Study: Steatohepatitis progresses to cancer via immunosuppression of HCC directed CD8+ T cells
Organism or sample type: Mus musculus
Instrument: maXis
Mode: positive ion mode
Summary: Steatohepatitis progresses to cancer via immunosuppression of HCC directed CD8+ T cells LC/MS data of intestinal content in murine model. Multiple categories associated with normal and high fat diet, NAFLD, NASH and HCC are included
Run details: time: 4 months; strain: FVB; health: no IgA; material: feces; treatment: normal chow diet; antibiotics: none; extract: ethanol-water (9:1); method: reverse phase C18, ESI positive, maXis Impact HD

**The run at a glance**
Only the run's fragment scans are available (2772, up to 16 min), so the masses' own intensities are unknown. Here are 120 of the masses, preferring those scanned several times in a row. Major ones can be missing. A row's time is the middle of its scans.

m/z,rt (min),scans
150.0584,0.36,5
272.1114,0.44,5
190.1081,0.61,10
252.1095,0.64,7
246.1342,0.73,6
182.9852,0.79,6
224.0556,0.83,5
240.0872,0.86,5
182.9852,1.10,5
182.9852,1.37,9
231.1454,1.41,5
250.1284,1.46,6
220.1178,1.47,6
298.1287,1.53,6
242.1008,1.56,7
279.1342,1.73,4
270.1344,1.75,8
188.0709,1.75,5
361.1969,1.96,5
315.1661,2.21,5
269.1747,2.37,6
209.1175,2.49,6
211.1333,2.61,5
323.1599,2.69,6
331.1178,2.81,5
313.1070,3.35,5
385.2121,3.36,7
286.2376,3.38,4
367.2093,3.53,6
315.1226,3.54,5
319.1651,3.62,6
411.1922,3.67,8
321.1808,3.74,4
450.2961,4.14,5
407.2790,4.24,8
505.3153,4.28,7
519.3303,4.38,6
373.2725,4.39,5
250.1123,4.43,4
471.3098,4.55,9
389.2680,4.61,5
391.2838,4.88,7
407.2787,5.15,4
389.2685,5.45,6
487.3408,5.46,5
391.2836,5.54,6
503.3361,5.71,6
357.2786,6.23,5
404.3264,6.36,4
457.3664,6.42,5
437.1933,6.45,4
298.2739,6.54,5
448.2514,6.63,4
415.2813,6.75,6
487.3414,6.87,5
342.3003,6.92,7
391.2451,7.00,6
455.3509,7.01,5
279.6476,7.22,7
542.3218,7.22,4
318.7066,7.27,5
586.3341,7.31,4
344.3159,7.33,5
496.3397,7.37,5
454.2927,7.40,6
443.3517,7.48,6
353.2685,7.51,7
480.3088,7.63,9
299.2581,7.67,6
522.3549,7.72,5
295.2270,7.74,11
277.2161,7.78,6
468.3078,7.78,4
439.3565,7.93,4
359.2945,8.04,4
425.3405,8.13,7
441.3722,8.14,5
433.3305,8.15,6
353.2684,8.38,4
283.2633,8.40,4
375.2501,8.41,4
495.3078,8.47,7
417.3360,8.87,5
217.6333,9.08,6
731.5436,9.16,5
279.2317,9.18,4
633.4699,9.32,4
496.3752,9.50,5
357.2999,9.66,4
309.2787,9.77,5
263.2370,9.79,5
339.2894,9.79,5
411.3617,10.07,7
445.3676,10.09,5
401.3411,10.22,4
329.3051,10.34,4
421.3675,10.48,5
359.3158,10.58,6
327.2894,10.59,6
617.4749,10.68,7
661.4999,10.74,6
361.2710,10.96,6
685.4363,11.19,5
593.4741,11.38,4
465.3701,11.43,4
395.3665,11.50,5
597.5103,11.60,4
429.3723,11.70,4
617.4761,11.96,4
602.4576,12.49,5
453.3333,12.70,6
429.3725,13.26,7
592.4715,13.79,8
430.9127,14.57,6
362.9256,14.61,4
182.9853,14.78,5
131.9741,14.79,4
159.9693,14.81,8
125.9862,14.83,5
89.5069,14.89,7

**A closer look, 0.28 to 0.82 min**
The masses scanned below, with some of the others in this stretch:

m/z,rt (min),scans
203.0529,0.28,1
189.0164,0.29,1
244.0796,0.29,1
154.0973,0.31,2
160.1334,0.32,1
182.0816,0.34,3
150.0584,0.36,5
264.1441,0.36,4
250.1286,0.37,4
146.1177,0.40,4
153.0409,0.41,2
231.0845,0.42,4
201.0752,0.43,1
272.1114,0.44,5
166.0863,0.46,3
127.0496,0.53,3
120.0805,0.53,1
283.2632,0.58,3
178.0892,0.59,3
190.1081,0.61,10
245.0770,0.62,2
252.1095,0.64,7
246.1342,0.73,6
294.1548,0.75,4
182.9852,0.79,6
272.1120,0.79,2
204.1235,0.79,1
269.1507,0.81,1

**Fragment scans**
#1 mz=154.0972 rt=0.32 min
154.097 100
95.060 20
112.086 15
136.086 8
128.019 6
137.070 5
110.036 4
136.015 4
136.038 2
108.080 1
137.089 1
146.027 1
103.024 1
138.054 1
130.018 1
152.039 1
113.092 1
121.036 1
Ion C7H12N3O+, likely [M+H]+ of C7H11N3O; structure open. Estimated probability 0.96.
Candidates for C7H11N3O [M+H]+, with the chance of each: N-Acetylhistamine, CC(=O)NCCc1c[nH]cn1: 0.35; other: 0.65
Peak assignments: 154.097 C7H12N3O+ precursor; 137.070 C7H9N2O+; 136.086 C7H10N3+; 112.086 C5H10N3+; 95.060 C5H7N2+

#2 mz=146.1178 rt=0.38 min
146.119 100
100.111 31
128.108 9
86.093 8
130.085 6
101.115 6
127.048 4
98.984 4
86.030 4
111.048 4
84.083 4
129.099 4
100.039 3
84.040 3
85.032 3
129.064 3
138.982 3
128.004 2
Ion formula C7H16NO2+; adduct and structure open.

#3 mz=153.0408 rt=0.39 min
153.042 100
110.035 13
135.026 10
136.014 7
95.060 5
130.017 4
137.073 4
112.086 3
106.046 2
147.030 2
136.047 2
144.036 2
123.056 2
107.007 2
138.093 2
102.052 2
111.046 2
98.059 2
Ion C5H5N4O2+, likely [M+H]+ of C5H4N4O2; structure open.

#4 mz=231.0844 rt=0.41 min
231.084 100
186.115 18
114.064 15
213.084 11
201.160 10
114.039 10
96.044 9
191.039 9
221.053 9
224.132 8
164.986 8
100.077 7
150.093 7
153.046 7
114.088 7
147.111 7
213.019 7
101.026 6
Fragments with one fitting formula: 96.044 C5H6NO+.

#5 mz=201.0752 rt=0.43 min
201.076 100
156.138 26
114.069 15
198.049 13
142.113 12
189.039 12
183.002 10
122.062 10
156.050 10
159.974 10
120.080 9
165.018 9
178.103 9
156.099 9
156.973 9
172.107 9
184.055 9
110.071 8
Not annotated.

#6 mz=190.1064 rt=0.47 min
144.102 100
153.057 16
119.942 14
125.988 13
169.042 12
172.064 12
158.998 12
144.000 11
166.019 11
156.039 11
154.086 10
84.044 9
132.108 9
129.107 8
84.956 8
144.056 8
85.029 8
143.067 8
Neutral losses: CH2O2 to 144.102. Fragments with one fitting formula: 84.044 C4H6NO+. Ranked ion formulas (unconfirmed): C8H16NO4+, score 0.12.

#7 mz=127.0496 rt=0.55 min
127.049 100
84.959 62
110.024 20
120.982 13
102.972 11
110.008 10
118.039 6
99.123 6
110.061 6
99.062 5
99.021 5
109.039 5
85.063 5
Tentative composition C5H7N2O2+. A better scan would help confirm this.

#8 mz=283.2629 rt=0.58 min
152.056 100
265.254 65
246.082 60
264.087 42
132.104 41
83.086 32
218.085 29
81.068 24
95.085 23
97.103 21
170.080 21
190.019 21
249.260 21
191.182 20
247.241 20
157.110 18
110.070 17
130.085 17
Ion formula C18H35O2+; adduct and structure open. Much of the strong signal is not assigned to this ion.

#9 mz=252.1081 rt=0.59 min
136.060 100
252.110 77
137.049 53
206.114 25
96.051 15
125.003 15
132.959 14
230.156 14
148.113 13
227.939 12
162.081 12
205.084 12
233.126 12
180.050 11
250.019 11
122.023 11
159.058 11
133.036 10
Ion formula C10H14N5O3+; adduct and structure open. A better scan would help confirm this.

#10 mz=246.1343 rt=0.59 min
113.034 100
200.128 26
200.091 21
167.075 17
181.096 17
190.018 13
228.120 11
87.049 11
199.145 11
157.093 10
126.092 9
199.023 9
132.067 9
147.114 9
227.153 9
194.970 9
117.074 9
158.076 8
Neutral losses: CH2O2 to 200.128, C2H6O to 200.091.

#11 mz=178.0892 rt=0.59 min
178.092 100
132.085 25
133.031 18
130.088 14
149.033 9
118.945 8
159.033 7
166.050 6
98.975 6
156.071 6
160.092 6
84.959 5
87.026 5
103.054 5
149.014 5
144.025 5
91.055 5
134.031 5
Neutral losses: C2H7N to 133.031, C3H9NO2 to 87.026.

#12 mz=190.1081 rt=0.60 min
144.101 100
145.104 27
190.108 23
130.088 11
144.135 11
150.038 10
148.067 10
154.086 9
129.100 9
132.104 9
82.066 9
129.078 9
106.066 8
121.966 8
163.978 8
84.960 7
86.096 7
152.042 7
Ion formula C8H16NO4+; adduct and structure open. Estimated probability 0.97. Likely class: Carboxylic acids and derivatives. A better scan would help confirm this.
Peak assignments: 190.108 C8H16NO4+ precursor; 154.086 C8H12NO2+; 144.101 C7H14NO2+; 106.066 C7H8N+; 86.096 C5H12N+; 82.066 C5H8N+

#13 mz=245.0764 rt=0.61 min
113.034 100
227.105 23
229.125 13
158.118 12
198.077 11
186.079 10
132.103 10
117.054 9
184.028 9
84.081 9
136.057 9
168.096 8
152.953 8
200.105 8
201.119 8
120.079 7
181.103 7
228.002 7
Tentative composition C9H13N2O6+. Estimated probability 0.69.
Peak assignments: 117.054 C5H9O3+; 113.034 C4H5N2O2+; 84.081 C5H10N+

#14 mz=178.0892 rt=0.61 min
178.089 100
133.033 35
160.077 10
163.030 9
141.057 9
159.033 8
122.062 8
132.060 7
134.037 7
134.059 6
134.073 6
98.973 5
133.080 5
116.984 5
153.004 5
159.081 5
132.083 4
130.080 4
Ion formula C7H16NO2S+; adduct and structure open. A better scan would help confirm this.

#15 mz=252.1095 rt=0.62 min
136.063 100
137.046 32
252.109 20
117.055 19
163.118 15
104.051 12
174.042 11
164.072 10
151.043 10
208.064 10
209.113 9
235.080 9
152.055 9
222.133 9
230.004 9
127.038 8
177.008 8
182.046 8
Ion C10H14N5O3+, likely [M+H]+ of C10H13N5O3; structure open. Estimated probability 0.84.
Candidates for C10H13N5O3 [M+H]+, with the chance of each: cordycepin, Nc1ncnc2c1ncn2C1OC(CO)CC1O: 0.18; Oxetanocin A, Nc1ncnc2c1ncn2C1OC(CO)C1CO: 0.05; Deoxyadenosine, Nc1ncnc2c1ncn2C1CC(O)C(CO)O1: 0.04; 5'-deoxyadenosine, CC1OC(n2cnc3c(N)ncnc32)C(O)C1O: 0.04; other: 0.69
Peak assignments: 252.109 C10H14N5O3+ precursor; 174.042 C9H6N2O2+•; 137.046 C5H5N4O+; 136.063 C7H8N2O+•; 127.038 C6H7O3+

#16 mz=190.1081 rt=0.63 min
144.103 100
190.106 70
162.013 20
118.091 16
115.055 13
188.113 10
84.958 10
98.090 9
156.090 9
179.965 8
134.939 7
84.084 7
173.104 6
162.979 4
Ion formula C8H16NO4+; adduct and structure open. A better scan would help confirm this.

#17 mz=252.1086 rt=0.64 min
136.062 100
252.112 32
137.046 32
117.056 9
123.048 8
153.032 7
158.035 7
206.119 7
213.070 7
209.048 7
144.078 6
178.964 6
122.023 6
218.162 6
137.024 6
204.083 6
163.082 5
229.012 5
Ion C10H14N5O3+, likely [M+H]+ of C10H13N5O3; structure open. A better scan would help confirm this. Estimated probability 0.83.
Candidates for C10H13N5O3 [M+H]+, with the chance of each: cordycepin, Nc1ncnc2c1ncn2C1OC(CO)CC1O: 0.23; 5'-deoxyadenosine, CC1OC(n2cnc3c(N)ncnc32)C(O)C1O: 0.05; Deoxyadenosine, Nc1ncnc2c1ncn2C1CC(O)C(CO)O1: 0.05; other: 0.67
Peak assignments: 163.082 C4H11N4O3+; 137.046 C5H5N4O+; 137.024 C7H5O3+; 136.062 C5H6N5+; 122.023 C6H4NO2+

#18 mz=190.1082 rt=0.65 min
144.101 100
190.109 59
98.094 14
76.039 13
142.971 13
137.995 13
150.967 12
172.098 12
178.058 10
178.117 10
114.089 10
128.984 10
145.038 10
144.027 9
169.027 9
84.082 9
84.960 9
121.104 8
Neutral losses: H2O to 172.098. Ranked ion formulas (unconfirmed): C8H16NO4+, score 0.57. Top candidate: [M+H]+ of C8H15NO4. If C8H16NO4+: assigned ions: 144.101 C7H14NO2+, 76.039 C2H6NO2+.

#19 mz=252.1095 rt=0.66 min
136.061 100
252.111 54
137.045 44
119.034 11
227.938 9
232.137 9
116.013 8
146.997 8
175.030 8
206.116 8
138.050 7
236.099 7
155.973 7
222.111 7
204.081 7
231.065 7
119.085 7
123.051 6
Fragments with one fitting formula: 119.085 C9H11+. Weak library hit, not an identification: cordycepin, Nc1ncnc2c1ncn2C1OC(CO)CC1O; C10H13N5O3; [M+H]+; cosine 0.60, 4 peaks.

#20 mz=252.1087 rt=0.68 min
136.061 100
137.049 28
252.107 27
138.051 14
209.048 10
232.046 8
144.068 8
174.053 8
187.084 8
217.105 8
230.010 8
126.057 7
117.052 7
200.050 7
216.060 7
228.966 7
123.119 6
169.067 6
Ion C10H14N5O3+, likely [M+H]+ of C10H13N5O3; structure open. Estimated probability 0.89.
Candidates for C10H13N5O3 [M+H]+, with the chance of each: cordycepin, Nc1ncnc2c1ncn2C1OC(CO)CC1O: 0.25; 5'-deoxyadenosine, CC1OC(n2cnc3c(N)ncnc32)C(O)C1O: 0.05; Deoxyadenosine, Nc1ncnc2c1ncn2C1CC(O)C(CO)O1: 0.05; other: 0.65
Peak assignments: 252.107 C10H14N5O3+ precursor; 136.061 C5H6N5+

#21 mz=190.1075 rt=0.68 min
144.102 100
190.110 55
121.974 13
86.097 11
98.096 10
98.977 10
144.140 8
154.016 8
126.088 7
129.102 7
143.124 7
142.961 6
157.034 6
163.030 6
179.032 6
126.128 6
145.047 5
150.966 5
Neutral losses: CH2O2 to 144.102. Ranked ion formulas (unconfirmed): C8H16NO4+, score 0.55. Top candidate: [M+H]+ of C8H15NO4. If C8H16NO4+: assigned product ions: 144.102 C7H14NO2+, 98.096 C6H12N+, 86.097 C5H12N+.

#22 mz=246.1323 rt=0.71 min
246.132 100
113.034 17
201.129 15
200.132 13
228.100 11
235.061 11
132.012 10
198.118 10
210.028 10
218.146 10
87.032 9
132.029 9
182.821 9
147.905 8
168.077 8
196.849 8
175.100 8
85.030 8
Tentative composition C11H20NO5+. A better scan would help confirm this.

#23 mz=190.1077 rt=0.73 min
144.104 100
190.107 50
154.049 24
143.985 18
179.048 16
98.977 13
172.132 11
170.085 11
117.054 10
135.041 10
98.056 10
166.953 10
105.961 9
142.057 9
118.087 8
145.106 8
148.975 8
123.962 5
Tentative composition C8H16NO4+.

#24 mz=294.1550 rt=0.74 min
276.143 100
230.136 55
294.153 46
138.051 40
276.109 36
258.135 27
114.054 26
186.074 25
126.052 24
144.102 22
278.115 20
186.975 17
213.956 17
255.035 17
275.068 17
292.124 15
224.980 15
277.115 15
Ion formula C12H24NO7+; adduct and structure open. A better scan would help confirm this.

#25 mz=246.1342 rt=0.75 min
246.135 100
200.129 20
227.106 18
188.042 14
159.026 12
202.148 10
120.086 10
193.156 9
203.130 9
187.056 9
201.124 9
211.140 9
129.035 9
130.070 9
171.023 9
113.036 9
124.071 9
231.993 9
Neutral losses: CH2O2 to 200.129.

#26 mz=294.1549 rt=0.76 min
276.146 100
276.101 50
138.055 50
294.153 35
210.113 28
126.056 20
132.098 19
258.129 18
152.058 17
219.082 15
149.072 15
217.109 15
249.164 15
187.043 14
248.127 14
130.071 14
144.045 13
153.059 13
Ion formula C12H24NO7+; adduct and structure open. A better scan would help confirm this.

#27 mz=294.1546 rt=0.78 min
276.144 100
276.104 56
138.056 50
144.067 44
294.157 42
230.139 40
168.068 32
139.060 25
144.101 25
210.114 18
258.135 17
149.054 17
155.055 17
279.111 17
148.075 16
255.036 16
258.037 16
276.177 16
Tentative composition C12H24NO7+.

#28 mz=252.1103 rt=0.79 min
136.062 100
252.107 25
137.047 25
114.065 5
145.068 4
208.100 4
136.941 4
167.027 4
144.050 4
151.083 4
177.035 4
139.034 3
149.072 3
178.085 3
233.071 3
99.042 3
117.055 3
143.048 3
Ion C10H14N5O3+, likely [M+H]+ of C10H13N5O3; structure open. Estimated probability 0.87.
Candidates for C10H13N5O3 [M+H]+, with the chance of each: cordycepin, Nc1ncnc2c1ncn2C1OC(CO)CC1O: 0.07; Deoxyadenosine, Nc1ncnc2c1ncn2C1CC(O)C(CO)O1: 0.05; 5'-deoxyadenosine, CC1OC(n2cnc3c(N)ncnc32)C(O)C1O: 0.04; other: 0.84
Peak assignments: 252.107 C10H14N5O3+ precursor; 137.047 C7H7NO2+•; 136.062 C5H6N5+; 114.065 C4H8N3O+

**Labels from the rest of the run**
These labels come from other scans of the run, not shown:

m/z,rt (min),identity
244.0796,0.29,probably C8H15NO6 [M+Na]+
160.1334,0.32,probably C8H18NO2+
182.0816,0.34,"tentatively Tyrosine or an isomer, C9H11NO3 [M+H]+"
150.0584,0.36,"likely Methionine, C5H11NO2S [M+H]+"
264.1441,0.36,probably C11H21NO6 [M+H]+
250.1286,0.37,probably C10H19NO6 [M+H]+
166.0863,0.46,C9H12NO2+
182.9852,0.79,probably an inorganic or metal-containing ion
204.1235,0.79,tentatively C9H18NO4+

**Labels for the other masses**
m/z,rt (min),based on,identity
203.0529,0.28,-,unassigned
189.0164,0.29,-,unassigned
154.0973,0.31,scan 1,probably C7H11N3O [M+H]+
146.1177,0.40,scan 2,probably C7H16NO2+
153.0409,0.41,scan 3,probably C5H4N4O2 [M+H]+
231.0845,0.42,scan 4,unassigned
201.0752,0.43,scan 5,unassigned
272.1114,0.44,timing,probably [M+Na]+ of the molecule that gives 250.1286 (C10H19NO6)
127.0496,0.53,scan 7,tentatively C5H7N2O2+
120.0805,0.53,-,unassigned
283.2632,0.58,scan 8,probably C18H35O2+ (the spectrum may be mixed)
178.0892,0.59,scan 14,probably C7H16NO2S+
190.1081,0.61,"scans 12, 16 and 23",probably C8H16NO4+
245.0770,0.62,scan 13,tentatively C9H13N2O6+
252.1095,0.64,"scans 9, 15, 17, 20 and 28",probably C10H13N5O3 [M+H]+
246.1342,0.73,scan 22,tentatively C11H20NO5+
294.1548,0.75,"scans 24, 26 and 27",probably C12H24NO7+
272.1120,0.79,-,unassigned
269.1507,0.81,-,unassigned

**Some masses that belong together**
- At 0.37 min, 2 masses probably come from one molecule, C10H19NO6: 250.1286 [M+H]+ and 272.1114 [M+Na]+.